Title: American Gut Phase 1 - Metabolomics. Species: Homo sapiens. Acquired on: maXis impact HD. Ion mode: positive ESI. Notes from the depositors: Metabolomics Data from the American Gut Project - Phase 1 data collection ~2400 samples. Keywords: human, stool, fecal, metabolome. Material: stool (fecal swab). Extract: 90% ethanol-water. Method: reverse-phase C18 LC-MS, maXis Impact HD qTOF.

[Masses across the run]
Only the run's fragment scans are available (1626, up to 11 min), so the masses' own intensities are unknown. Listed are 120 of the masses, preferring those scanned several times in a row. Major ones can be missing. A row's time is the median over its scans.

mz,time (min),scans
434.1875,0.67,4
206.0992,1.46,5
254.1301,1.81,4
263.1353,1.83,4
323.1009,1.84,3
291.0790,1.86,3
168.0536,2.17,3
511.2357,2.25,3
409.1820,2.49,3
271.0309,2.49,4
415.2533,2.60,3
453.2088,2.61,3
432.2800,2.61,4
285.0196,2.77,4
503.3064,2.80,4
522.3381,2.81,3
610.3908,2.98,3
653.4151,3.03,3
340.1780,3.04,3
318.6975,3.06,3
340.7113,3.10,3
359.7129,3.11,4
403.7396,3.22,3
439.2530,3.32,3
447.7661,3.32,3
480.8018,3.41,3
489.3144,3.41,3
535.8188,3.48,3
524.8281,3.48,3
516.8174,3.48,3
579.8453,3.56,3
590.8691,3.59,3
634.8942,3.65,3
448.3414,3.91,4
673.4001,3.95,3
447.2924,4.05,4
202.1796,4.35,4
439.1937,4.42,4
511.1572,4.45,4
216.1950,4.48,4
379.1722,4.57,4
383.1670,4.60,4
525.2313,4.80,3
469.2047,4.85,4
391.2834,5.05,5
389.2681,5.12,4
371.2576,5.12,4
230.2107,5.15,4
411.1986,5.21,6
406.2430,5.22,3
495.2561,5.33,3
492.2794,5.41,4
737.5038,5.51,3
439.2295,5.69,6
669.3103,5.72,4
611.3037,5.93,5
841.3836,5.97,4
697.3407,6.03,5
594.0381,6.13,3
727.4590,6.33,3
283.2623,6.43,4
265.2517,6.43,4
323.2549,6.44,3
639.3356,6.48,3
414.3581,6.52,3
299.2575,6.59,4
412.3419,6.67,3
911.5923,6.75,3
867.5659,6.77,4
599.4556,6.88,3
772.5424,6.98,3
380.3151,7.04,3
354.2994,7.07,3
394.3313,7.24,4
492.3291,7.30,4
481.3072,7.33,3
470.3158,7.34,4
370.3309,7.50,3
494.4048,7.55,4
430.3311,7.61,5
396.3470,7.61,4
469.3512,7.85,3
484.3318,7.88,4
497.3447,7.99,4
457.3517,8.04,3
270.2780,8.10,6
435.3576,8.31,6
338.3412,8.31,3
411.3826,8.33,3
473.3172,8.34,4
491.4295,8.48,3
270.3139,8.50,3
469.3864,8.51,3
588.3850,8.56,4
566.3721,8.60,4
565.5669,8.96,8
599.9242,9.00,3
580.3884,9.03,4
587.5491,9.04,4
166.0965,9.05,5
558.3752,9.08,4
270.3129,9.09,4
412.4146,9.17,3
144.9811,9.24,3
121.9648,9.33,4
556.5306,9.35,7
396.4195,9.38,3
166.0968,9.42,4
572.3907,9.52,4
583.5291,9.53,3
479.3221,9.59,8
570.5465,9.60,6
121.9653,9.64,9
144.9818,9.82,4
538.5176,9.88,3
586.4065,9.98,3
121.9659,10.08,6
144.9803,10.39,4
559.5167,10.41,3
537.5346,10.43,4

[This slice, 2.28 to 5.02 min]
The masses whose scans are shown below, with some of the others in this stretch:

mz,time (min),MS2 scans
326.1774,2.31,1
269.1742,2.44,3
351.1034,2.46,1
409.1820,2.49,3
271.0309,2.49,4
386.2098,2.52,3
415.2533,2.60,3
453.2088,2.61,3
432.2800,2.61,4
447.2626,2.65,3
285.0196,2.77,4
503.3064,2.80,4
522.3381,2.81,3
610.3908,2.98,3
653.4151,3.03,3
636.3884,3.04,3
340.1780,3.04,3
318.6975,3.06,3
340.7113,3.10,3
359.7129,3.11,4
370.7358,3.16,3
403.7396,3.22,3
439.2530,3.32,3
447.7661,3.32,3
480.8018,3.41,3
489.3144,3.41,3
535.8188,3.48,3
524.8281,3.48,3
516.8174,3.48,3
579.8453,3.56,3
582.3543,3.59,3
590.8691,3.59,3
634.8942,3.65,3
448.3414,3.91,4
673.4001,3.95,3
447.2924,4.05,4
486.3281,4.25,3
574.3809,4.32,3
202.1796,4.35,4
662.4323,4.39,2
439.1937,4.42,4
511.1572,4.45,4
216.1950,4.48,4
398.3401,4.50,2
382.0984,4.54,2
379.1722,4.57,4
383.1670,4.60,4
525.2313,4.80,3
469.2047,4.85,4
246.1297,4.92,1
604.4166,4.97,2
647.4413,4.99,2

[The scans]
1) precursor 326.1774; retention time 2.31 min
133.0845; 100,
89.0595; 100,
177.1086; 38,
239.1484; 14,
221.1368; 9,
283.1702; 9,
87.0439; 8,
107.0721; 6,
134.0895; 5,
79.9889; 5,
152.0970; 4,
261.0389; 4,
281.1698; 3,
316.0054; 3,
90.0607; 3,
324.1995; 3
Fragments with one fitting formula: 89.0595 C4H9O2+, 87.0439 C4H7O2+.

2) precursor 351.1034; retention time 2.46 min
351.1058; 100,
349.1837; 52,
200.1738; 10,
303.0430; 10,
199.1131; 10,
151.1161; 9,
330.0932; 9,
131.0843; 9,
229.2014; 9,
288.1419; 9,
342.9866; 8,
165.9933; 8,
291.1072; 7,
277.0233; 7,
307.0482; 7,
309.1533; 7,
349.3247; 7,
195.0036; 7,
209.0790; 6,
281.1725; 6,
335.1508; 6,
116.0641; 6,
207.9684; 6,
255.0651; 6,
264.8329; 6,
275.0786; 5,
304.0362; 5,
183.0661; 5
Fragments with one fitting formula: 131.0843 C10H11+.

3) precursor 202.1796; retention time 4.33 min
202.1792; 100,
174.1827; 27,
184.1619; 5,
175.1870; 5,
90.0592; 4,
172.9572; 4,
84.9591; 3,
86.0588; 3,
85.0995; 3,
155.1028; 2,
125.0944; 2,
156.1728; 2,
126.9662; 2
Composition C11H24NO2+; not identified further. This scan alone may not settle the call.

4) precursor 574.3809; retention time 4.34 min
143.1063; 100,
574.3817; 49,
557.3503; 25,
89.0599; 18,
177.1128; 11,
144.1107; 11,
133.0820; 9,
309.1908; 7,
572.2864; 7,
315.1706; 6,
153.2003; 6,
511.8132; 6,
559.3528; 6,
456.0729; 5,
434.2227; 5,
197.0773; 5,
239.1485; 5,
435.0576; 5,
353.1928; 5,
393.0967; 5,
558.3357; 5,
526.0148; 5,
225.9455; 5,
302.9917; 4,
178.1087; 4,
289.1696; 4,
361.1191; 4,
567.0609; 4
Tentatively CCCCCC(=O)OCCOCCOCCOCCOCCOCCOCCOCCOCCOCCO (C26H52O12, [M+NH4]+). This scan alone may not settle the call.
Ranked candidates for C26H52O12 [M+NH4]+: CCCCCC(=O)OCCOCCOCCOCCOCCOCCOCCOCCOCCOCCO, p=0.61 | CCC(C)(C)C(=O)OCCOCCOCCOCCOCCOCCOCCOCCOCCOCCO, p=0.03 | none of these, p=0.36

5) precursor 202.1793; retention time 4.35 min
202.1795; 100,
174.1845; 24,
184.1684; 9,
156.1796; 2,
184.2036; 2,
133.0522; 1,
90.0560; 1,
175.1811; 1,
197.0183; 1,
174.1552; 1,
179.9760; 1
C11H24NO2+; most likely C11H23NO2 as [M+H]+. No structure assigned. This scan alone may not settle the call.
Ranked candidates for C11H23NO2 [M+H]+: 11-aminoundecanoicacid, NCCCCCCCCCCC(=O)O, p=0.34 | 3-hydroxyundecanamide, CCCCCCCCC(O)CC(N)=O, p=0.03 | none of these, p=0.63

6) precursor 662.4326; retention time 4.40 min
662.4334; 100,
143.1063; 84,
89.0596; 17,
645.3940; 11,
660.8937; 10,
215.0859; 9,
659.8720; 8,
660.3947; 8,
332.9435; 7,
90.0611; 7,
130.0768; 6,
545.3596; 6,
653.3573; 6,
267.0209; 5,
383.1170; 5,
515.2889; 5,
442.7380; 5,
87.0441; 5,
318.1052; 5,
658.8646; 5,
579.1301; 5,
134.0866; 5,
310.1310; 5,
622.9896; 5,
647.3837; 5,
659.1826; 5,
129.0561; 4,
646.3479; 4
Ion formula probably C30H64NO14+. This scan alone may not settle the call.

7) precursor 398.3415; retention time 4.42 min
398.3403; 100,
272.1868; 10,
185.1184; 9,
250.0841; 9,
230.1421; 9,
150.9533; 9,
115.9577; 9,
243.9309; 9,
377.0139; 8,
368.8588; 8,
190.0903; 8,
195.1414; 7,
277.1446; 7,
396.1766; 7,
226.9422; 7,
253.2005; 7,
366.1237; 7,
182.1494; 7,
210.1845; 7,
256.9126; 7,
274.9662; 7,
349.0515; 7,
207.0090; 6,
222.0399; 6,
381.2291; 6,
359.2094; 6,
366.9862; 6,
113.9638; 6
Ion formula probably C27H44NO+.

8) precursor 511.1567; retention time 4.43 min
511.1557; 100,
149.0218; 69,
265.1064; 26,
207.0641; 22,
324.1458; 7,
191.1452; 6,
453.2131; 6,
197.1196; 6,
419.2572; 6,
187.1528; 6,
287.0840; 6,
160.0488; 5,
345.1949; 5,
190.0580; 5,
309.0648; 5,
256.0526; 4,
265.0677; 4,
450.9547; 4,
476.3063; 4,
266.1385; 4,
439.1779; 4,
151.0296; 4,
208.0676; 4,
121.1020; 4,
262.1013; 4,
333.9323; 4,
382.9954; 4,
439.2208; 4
Ion formula probably C25H28NaO10+.

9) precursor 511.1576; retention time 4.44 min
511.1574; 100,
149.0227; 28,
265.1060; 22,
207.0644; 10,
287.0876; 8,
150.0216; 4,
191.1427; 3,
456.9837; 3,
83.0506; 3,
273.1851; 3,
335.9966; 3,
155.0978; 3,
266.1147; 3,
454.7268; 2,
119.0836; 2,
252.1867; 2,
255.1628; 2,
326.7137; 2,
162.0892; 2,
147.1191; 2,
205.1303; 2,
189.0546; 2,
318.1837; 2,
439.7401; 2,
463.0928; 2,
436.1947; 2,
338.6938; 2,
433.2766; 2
Ion formula probably C25H28NaO10+.

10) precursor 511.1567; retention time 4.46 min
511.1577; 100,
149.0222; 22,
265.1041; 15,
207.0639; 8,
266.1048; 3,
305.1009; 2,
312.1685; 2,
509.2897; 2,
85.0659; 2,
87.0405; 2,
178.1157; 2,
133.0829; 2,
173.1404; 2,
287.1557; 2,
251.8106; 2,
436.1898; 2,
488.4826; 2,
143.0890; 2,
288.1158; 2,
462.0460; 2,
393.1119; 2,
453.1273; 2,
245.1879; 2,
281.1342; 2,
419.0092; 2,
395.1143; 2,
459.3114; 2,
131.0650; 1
Ion formula probably C25H28NaO10+.

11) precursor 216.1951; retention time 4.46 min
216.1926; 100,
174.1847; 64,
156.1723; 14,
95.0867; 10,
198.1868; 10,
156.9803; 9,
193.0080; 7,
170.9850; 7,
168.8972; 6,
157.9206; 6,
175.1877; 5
Ranked ion formulas (unconfirmed): C12H26NO2+, score 0.24. Precursor loses C2H2O to 174.1847, C2H4O2 to 156.1723. Fragments with one fitting formula: 174.1847 C10H24NO+.

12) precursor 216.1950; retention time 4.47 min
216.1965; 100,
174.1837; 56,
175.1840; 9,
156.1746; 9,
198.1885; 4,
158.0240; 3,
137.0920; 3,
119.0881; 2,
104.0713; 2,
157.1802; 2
Ranked ion formulas (unconfirmed): C12H26NO2+, score 0.30. Precursor loses C2H2O to 174.1837. Fragments with one fitting formula: 174.1837 C10H24NO+, 156.1746 C10H22N+.

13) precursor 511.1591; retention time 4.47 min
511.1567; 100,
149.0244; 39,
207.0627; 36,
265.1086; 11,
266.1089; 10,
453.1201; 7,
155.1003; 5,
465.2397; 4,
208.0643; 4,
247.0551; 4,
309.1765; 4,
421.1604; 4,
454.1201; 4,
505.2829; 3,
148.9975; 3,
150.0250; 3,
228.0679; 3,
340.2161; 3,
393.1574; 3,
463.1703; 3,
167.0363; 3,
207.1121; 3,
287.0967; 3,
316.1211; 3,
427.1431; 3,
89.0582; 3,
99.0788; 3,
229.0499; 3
Ion formula probably C25H28NaO10+. This scan alone may not settle the call.

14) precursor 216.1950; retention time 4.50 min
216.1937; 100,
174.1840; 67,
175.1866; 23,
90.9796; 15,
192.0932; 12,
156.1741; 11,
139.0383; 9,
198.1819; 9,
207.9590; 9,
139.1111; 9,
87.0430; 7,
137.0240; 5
C12H26NO2+; most likely C12H25NO2 as [M+H]+. No structure assigned. This scan alone may not settle the call.
Ranked candidates for C12H25NO2 [M+H]+: CCCCCCCCN(CCO)C(C)=O (in silico), p=0.18 | none of these, p=0.82

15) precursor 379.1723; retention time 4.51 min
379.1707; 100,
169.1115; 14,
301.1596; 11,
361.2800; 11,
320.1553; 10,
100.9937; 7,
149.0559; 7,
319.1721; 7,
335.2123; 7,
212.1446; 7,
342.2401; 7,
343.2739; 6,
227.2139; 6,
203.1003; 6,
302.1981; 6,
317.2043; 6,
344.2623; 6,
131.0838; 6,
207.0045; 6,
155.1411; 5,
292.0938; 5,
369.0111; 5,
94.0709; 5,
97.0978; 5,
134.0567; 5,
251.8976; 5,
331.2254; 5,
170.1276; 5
Ion formula probably C18H28NaO7+. This scan alone may not settle the call.

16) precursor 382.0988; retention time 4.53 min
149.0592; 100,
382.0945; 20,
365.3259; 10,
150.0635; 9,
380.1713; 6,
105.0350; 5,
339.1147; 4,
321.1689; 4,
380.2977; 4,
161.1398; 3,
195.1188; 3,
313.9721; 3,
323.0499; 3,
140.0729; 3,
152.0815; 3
No confident match or formula.

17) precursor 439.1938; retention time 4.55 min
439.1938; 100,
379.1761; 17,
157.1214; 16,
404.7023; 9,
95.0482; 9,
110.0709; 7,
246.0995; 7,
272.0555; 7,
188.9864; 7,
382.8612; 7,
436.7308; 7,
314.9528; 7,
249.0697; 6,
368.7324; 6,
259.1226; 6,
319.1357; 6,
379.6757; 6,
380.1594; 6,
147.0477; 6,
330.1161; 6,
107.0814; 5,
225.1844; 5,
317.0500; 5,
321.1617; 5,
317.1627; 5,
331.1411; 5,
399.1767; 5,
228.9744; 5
Composition C20H32NaO9+; not identified further. This scan alone may not settle the call.

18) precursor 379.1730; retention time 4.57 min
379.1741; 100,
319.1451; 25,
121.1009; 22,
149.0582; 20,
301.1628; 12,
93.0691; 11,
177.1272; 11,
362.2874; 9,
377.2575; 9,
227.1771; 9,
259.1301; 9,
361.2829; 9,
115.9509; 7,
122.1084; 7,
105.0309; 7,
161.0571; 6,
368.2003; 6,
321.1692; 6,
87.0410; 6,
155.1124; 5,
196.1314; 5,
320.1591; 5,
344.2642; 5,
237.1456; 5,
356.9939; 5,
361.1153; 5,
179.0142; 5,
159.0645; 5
Fragments with one fitting formula: 121.1009 C9H13+, 93.0691 C7H9+.

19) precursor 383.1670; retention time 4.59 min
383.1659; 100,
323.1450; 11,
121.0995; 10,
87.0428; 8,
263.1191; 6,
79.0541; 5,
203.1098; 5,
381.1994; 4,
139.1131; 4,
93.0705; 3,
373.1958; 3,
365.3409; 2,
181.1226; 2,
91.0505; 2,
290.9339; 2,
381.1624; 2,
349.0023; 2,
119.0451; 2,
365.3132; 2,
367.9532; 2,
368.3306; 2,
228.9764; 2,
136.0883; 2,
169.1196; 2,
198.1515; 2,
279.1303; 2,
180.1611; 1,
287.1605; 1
Ion formula probably C17H28NaO8+.

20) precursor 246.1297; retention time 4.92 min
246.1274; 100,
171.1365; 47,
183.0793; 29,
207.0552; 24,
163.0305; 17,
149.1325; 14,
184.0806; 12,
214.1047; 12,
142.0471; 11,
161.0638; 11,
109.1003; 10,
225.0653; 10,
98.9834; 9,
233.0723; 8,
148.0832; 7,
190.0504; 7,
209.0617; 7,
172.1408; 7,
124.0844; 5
Fragments with one fitting formula: 109.1003 C8H13+.

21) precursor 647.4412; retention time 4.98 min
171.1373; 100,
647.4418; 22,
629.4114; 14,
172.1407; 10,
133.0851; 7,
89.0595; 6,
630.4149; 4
Ranked ion formulas (unconfirmed): C40H59N2O5+, score 0.18. Fragments with one fitting formula: 89.0595 C4H9O2+.

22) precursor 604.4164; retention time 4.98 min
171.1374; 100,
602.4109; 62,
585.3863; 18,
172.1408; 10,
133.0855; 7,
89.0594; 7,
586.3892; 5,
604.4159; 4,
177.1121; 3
Fragments with one fitting formula: 171.1374 C10H19O2+, 133.0855 C6H13O3+, 89.0594 C4H9O2+.

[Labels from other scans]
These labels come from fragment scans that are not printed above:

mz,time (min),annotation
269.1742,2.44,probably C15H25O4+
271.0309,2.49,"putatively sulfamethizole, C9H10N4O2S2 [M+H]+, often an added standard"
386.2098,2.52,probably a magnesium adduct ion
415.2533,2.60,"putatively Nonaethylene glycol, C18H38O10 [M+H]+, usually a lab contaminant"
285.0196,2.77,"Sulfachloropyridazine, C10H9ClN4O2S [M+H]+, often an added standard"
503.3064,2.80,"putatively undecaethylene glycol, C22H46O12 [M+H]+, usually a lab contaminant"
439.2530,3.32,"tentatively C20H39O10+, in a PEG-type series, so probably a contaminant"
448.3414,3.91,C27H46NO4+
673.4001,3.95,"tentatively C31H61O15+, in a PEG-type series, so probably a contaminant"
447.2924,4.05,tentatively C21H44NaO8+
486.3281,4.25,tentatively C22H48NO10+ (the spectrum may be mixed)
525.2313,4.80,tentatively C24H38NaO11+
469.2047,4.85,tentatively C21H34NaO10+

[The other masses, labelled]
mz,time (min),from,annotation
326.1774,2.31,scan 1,unlabelled
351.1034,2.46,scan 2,unlabelled
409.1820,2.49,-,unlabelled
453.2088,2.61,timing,"probably [M+K]+ of the molecule that gives 415.2533 (putatively Nonaethylene glycol), usually a lab contaminant"
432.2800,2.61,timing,"probably [M+NH4]+ of the molecule that gives 415.2533 (putatively Nonaethylene glycol), usually a lab contaminant"
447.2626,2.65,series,"likely a PEG-type polymer or detergent, one of a series with steps of C2H4O"
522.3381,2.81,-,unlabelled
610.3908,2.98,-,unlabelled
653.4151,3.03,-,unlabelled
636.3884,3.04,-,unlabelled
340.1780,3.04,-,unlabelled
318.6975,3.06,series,"likely a PEG-type polymer or detergent, one of a series with steps of C2H4O"
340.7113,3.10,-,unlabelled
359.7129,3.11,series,"likely a PEG-type polymer or detergent, one of a series with steps of C2H4O"
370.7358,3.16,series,"likely a PEG-type polymer or detergent, one of a series with steps of C2H4O"
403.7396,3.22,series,"likely a PEG-type polymer or detergent, one of a series with steps of C2H4O"
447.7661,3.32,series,"likely a PEG-type polymer or detergent, one of a series with steps of C2H4O"
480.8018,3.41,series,"likely a PEG-type polymer or detergent, one of a series with steps of C2H4O"
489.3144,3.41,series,"likely a PEG-type polymer or detergent, one of a series with steps of C2H4O"
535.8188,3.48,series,"likely a PEG-type polymer or detergent, one of a series with steps of C2H4O"
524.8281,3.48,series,"likely a PEG-type polymer or detergent, one of a series with steps of C2H4O"
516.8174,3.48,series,"likely a PEG-type polymer or detergent, one of a series with steps of C2H4O"
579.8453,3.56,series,"likely a PEG-type polymer or detergent, one of a series with steps of C2H4O"
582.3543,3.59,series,"likely a PEG-type polymer or detergent, one of a series with steps of C2H4O"
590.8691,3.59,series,"likely a PEG-type polymer or detergent, one of a series with steps of C2H4O"
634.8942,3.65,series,"likely a PEG-type polymer or detergent, one of a series with steps of C2H4O"
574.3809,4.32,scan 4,"tentatively CCCCCC(=O)OCCOCCOCCOCCOCCOCCOCCOCCOCCOCCO, C26H52O12 [M+NH4]+, usually a lab contaminant"
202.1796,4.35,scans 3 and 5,probably C11H23NO2 [M+H]+
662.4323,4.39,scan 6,tentatively C30H64NO14+
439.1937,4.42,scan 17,probably C20H32NaO9+
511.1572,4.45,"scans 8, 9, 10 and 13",tentatively C25H28NaO10+
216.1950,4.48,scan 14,probably C12H25NO2 [M+H]+
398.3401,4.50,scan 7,tentatively C27H44NO+
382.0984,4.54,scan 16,unlabelled
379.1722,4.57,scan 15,tentatively C18H28NaO7+
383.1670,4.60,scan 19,tentatively C17H28NaO8+
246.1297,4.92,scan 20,unlabelled
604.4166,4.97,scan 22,unlabelled
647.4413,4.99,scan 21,unlabelled

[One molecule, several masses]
- At 2.60 min, 3 masses probably come from one molecule, putatively Nonaethylene glycol (C18H38O10), usually a lab contaminant: 415.2533 [M+H]+, 432.2800 [M+NH4]+ and 453.2088 [M+K]+.